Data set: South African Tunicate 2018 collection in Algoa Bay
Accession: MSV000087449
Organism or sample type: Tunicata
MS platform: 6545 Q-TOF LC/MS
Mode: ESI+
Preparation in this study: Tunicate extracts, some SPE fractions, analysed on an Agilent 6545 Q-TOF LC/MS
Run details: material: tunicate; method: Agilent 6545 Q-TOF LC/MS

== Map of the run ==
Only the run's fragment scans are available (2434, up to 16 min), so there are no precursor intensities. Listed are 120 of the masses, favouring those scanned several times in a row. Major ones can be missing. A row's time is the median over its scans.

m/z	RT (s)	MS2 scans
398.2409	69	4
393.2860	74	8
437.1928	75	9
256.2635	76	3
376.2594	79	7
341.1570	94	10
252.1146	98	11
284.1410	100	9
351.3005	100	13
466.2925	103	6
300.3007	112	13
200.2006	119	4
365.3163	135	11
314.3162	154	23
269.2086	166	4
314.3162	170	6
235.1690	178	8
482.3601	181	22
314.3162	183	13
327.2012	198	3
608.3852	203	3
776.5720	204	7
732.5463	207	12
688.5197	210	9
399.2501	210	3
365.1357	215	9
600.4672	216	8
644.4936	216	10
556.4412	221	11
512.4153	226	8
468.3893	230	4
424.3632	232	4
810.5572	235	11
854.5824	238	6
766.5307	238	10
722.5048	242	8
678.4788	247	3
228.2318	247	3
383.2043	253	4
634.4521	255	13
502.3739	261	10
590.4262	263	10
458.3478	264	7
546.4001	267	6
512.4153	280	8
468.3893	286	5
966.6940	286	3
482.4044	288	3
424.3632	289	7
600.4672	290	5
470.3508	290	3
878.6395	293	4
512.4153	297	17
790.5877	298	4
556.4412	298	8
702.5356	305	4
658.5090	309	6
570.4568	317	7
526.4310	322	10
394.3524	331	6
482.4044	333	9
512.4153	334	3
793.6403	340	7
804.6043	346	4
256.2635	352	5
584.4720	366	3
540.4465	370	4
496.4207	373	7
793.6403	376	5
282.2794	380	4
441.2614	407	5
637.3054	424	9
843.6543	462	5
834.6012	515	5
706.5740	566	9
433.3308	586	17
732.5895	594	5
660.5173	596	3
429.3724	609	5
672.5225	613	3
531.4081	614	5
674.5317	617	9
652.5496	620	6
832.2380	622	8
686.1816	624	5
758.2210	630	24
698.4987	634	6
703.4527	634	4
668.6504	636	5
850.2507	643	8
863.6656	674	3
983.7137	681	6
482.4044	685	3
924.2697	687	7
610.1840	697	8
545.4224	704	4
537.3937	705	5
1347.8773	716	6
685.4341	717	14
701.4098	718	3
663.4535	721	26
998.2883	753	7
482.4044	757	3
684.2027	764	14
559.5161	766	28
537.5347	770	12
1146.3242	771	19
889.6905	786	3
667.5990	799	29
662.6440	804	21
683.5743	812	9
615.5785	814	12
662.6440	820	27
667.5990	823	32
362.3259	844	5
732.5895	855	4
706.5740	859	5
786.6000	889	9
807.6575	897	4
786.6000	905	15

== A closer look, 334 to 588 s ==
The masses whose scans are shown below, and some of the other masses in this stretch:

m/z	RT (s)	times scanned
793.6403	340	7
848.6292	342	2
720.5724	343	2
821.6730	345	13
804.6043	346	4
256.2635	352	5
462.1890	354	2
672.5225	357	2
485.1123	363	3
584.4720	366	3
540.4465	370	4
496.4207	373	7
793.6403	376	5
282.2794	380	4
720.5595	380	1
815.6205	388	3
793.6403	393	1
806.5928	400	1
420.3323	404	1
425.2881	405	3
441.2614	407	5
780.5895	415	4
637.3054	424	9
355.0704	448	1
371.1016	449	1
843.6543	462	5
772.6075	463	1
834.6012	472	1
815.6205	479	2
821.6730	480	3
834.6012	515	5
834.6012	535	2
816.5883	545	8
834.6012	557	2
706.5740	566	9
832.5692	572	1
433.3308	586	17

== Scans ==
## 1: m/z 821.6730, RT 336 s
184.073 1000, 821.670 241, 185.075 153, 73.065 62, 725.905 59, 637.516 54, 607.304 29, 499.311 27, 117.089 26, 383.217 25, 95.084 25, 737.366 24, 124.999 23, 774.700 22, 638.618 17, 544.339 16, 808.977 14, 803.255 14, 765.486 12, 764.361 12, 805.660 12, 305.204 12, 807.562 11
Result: Best ion formula, uncertain: C45H94N2O8P+. A better scan would help confirm this. (p = 0.77).
Fragment ions:
73.065 C4H9O+
184.073 C5H15NO4P+
637.516 C35H74O7P+
821.670 C45H94N2O8P+ (precursor)

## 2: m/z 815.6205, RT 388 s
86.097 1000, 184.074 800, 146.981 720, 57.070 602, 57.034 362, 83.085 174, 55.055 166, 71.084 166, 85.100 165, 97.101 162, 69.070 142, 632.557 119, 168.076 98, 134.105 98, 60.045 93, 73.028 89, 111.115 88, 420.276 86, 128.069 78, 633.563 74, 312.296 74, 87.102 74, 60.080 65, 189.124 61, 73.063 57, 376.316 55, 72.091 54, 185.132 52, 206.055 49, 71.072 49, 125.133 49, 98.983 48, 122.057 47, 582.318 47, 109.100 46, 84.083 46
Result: Best ion formula, uncertain: C43H89N2NaO8P+. This ion alone may not settle the call. (p = 0.67).
Fragment ions:
57.034 C3H5O+
57.070 C4H9+
60.045 C2H6NO+
60.080 C3H10N+
69.070 C5H9+
71.084 C5H11+
73.028 C3H5O2+
83.085 C6H11+
85.100 C6H13+
86.097 C5H12N+
97.101 C7H13+
122.057 C5H9NNaO+
125.133 C9H17+
128.069 C4H11NNaO2+
185.132 C14H17+
206.055 C5H14NNaO4P+
376.316 C22H43NNaO2+
632.557 C38H75NNaO4+

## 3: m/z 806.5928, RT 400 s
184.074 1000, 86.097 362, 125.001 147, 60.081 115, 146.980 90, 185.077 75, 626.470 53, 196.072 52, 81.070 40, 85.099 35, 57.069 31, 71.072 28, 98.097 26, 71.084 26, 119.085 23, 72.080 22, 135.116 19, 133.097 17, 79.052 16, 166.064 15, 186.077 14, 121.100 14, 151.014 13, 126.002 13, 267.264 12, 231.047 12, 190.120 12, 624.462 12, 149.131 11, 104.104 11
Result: Tentatively the lipid PC 35:1;O2 (C43H84NO10P, [M+H]+). (p = 0.55).
Fragment ions:
60.081 C3H10N+
86.097 C5H12N+
125.001 C2H6O4P+
184.074 C5H15NO4P+

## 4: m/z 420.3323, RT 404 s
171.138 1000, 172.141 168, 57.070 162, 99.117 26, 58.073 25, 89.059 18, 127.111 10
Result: [M+NH4]+ of C22H42O6, probably Triethylene glycol bis(2-ethylhexanoate), CCCCC(CC)C(=O)OCCOCCOCCOC(=O)C(CC)CCCC. (p = 0.86).
Fragment ions:
57.070 C4H9+ (*CCCC)
171.138 C10H19O2+ (*CCOC(=O)C(CC)CCCC)
Possible structures for C22H42O6 [M+NH4]+ (probability):
86% Triethylene glycol bis(2-ethylhexanoate), CCCCC(CC)C(=O)OCCOCCOCCOC(=O)C(CC)CCCC
14% none of these

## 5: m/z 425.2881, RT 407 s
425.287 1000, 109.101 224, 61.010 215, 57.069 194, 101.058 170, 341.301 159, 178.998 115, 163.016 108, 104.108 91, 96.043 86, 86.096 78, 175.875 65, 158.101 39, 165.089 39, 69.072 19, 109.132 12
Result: Appears at about the same time as scan 4, and together they fit one molecule, C22H42O6, as [M+NH4]+ there and [M+Na]+ here. Without that clue: Small ions: 109.101 C8H13+, 86.096 C5H12N+, 57.069 C4H9+.

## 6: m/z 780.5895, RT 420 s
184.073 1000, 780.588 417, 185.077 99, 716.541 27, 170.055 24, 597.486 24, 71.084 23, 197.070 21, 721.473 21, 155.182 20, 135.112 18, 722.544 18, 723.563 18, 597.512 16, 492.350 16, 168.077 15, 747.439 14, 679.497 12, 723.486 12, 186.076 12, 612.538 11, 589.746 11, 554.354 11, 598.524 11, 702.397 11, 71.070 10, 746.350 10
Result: The ion is C45H83NO7P+. (p = 0.97). Class: Glycerophospholipids. A better scan would help confirm this.
Fragment ions:
184.073 C5H15NO4P+
780.588 C45H83NO7P+ (precursor)

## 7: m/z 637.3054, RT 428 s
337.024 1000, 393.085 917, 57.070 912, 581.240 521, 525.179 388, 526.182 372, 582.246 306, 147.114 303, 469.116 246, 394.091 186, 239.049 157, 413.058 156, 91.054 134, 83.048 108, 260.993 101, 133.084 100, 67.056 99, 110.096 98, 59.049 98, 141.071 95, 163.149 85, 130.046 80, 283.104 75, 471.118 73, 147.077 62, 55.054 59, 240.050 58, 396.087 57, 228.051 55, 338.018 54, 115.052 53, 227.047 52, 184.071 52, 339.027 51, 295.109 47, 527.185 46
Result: C33H51O8P2+; most likely C33H50O8P2 as [M+H]+. No structure assigned. (p = 0.75).
Fragment ions:
55.054 C4H7+
57.070 C4H9+
59.049 C3H7O+
83.048 C5H7O+
91.054 C7H7+
163.149 C12H19+
227.047 C10H12O4P+
295.109 C15H20O4P+
337.024 C11H15O8P2+
393.085 C15H23O8P2+
469.116 C21H27O8P2+
525.179 C25H35O8P2+
581.240 C29H43O8P2+ (C4H8 lost)
Possible structures for C33H50O8P2 [M+H]+ (probability):
48% CC(C)(C)c1ccc(OP2(=O)OCC3(CO2)COP(=O)(Oc2ccc(C(C)(C)C)cc2C(C)(C)C)OC3)c(C(C)(C)C)c1
52% none of these

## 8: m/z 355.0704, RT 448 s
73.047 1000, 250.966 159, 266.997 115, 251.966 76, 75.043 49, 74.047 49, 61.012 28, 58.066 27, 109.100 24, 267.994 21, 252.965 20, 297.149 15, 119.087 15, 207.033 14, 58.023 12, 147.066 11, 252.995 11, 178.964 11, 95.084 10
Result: Likely siloxane background ion. (p = 0.95)

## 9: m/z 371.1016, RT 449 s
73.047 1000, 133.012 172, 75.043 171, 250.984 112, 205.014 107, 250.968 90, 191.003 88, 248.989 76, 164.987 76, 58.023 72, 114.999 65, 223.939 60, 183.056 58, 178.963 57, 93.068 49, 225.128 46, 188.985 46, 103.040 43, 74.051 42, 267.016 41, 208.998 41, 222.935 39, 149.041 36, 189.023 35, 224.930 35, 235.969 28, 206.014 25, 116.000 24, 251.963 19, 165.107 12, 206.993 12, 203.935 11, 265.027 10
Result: Likely siloxane background ion. (p = 0.95)

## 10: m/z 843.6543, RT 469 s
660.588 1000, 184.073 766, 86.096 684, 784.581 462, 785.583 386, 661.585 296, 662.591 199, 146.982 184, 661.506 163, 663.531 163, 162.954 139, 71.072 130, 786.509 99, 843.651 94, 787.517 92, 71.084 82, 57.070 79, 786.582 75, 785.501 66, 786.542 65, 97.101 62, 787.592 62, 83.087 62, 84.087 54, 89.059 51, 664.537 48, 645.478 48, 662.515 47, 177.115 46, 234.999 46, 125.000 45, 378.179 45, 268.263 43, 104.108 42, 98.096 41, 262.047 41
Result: C45H93N2NaO8P+; most likely C45H93N2O8P as [M+Na]+. No structure assigned. (p = 0.82).
Fragment ions:
57.070 C4H9+
86.096 C5H12N+
97.101 C7H13+
98.096 C6H12N+
146.982 C2H5NaO4P+
162.954 C2N2O5P+
268.263 C17H34NO+
660.588 C40H79NNaO4+
661.585 C39H78N2NaO4+
662.515 C36H73NO7P+
784.581 C42H84NNaO8P+ (C3H9N lost)
787.592 C41H85N2NaO8P+ (C4H8 lost)
843.651 C45H93N2NaO8P+ (precursor)

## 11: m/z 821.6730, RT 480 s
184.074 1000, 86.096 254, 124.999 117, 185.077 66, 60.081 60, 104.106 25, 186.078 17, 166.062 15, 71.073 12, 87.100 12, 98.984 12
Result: Best ion formula, uncertain: C45H94N2O8P+. (p = 0.79).
Fragment ions:
60.081 C3H10N+
86.096 C5H12N+
124.999 C2H6O4P+
184.074 C5H15NO4P+

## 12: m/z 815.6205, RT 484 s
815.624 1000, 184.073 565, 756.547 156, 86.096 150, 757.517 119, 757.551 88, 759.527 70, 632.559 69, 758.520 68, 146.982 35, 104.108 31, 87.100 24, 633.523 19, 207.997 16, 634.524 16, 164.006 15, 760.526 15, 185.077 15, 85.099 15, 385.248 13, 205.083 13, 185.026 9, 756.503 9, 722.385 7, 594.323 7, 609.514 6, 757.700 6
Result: Best ion formula, uncertain: C43H89N2NaO8P+. This ion alone may not settle the call. (p = 0.74).
Fragment ions:
86.096 C5H12N+
104.108 C5H14NO+
146.982 C2H5NaO4P+
756.547 C40H80NNaO8P+ (C3H9N lost)
815.624 C43H89N2NaO8P+ (precursor)

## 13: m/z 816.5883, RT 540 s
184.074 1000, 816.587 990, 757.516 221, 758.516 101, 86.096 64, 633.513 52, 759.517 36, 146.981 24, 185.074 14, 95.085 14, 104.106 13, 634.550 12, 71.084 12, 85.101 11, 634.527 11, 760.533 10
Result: Best ion formula, uncertain: C46H84NNaO7P+. (p = 0.85). Class: Glycerophospholipids.
Fragment ions:
86.096 C5H12N+
757.516 C43H75NaO7P+ (C3H9N lost)
816.587 C46H84NNaO7P+ (precursor)

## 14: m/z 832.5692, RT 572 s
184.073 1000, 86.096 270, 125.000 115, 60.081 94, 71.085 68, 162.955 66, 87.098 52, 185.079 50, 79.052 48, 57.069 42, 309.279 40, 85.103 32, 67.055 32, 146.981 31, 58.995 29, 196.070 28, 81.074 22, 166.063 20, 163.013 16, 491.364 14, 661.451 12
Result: Best ion formula, uncertain: C44H83NO11P+. (p = 0.72). Class: Glycerophospholipids.
Fragment ions:
57.069 C4H9+
60.081 C3H10N+
71.085 C5H11+
86.096 C5H12N+
125.000 C2H6O4P+
184.073 C5H15NO4P+
Possible structures for C44H82NO11P [M+H]+ (probability):
10% p-isopgf2-pc, CCCCCCCCCCCCCCCC(=O)OCC(COP(=O)([O-])OCC[N+](C)(C)C)OC(=O)CCCC=CCC1C(O)CC(O)C1C=CC(O)CCCCC
3% CCCCCCCCCCCCCCCC(=O)OC(COC(=O)CCCCCCC1C(O)CC(=O)C1C=CC(O)CCCCC)COP(=O)([O-])OCC[N+](C)(C)C
87% none of these

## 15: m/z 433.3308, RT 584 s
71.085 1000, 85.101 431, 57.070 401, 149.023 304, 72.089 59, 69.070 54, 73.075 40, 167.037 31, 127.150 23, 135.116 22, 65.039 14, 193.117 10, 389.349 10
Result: C27H45O4+; most likely C27H44O4 as [M+H]+. No structure assigned. (p = 0.91). Class: Benzene and substituted derivatives.
Fragment ions:
57.070 C4H9+
69.070 C5H9+
71.085 C5H11+
85.101 C6H13+
149.023 C8H5O3+
Possible structures for C27H44O4 [M+H]+ (probability):
14% CC(C)CCCCCCCOC(=O)c1ccccc1C(=O)OCCCCCCC(C)C
9% 2-O-decyl 1-O-nonyl benzene-1,2-dicarboxylate, CCCCCCCCCCOC(=O)c1ccccc1C(=O)OCCCCCCCCC
77% none of these

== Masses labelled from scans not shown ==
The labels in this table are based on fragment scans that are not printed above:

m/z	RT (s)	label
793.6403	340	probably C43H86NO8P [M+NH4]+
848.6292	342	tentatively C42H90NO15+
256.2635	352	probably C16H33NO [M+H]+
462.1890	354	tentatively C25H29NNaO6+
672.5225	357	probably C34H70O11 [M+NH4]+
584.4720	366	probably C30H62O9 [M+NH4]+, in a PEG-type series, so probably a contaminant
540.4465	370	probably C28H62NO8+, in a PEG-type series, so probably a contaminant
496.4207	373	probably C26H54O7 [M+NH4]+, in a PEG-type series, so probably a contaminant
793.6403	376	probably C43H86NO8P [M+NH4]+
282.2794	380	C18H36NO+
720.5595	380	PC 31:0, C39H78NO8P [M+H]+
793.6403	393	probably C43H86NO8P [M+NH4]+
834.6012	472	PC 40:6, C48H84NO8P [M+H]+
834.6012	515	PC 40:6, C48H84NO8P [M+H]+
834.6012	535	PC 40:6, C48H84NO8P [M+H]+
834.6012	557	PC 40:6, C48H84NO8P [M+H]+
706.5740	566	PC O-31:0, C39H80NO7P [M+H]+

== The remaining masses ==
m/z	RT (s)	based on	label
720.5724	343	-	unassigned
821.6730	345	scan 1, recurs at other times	tentatively C45H94N2O8P+ (perhaps background, or a peak's tail)
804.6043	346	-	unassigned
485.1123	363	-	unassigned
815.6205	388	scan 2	tentatively C43H89N2NaO8P+
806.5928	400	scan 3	tentatively PC 35:1;O2, C43H84NO10P [M+H]+
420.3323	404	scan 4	likely Triethylene glycol bis(2-ethylhexanoate), C22H42O6 [M+NH4]+, usually a lab contaminant
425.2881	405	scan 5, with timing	probably [M+Na]+ of the molecule that gives 420.3323 (likely Triethylene glycol bis(2-ethylhexanoate)), usually a lab contaminant
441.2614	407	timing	probably [M+K]+ of the molecule that gives 420.3323 (likely Triethylene glycol bis(2-ethylhexanoate)), usually a lab contaminant
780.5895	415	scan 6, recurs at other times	probably C45H83NO7P+ (perhaps background, or a peak's tail)
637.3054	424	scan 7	probably C33H50O8P2 [M+H]+
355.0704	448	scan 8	probably a siloxane background ion
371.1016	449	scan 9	probably a siloxane background ion
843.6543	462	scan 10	probably C45H93N2O8P [M+Na]+
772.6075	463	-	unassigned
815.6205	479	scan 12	tentatively C43H89N2NaO8P+
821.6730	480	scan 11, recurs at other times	tentatively C45H94N2O8P+ (perhaps background, or a peak's tail)
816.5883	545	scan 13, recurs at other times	tentatively C46H84NNaO7P+ (perhaps background, or a peak's tail)
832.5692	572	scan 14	tentatively C44H83NO11P+
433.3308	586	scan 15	probably C27H44O4 [M+H]+

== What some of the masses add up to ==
- At 404 s, 3 masses probably come from one molecule, likely Triethylene glycol bis(2-ethylhexanoate) (C22H42O6), usually a lab contaminant: 420.3323 [M+NH4]+, 425.2881 [M+Na]+ and 441.2614 [M+K]+.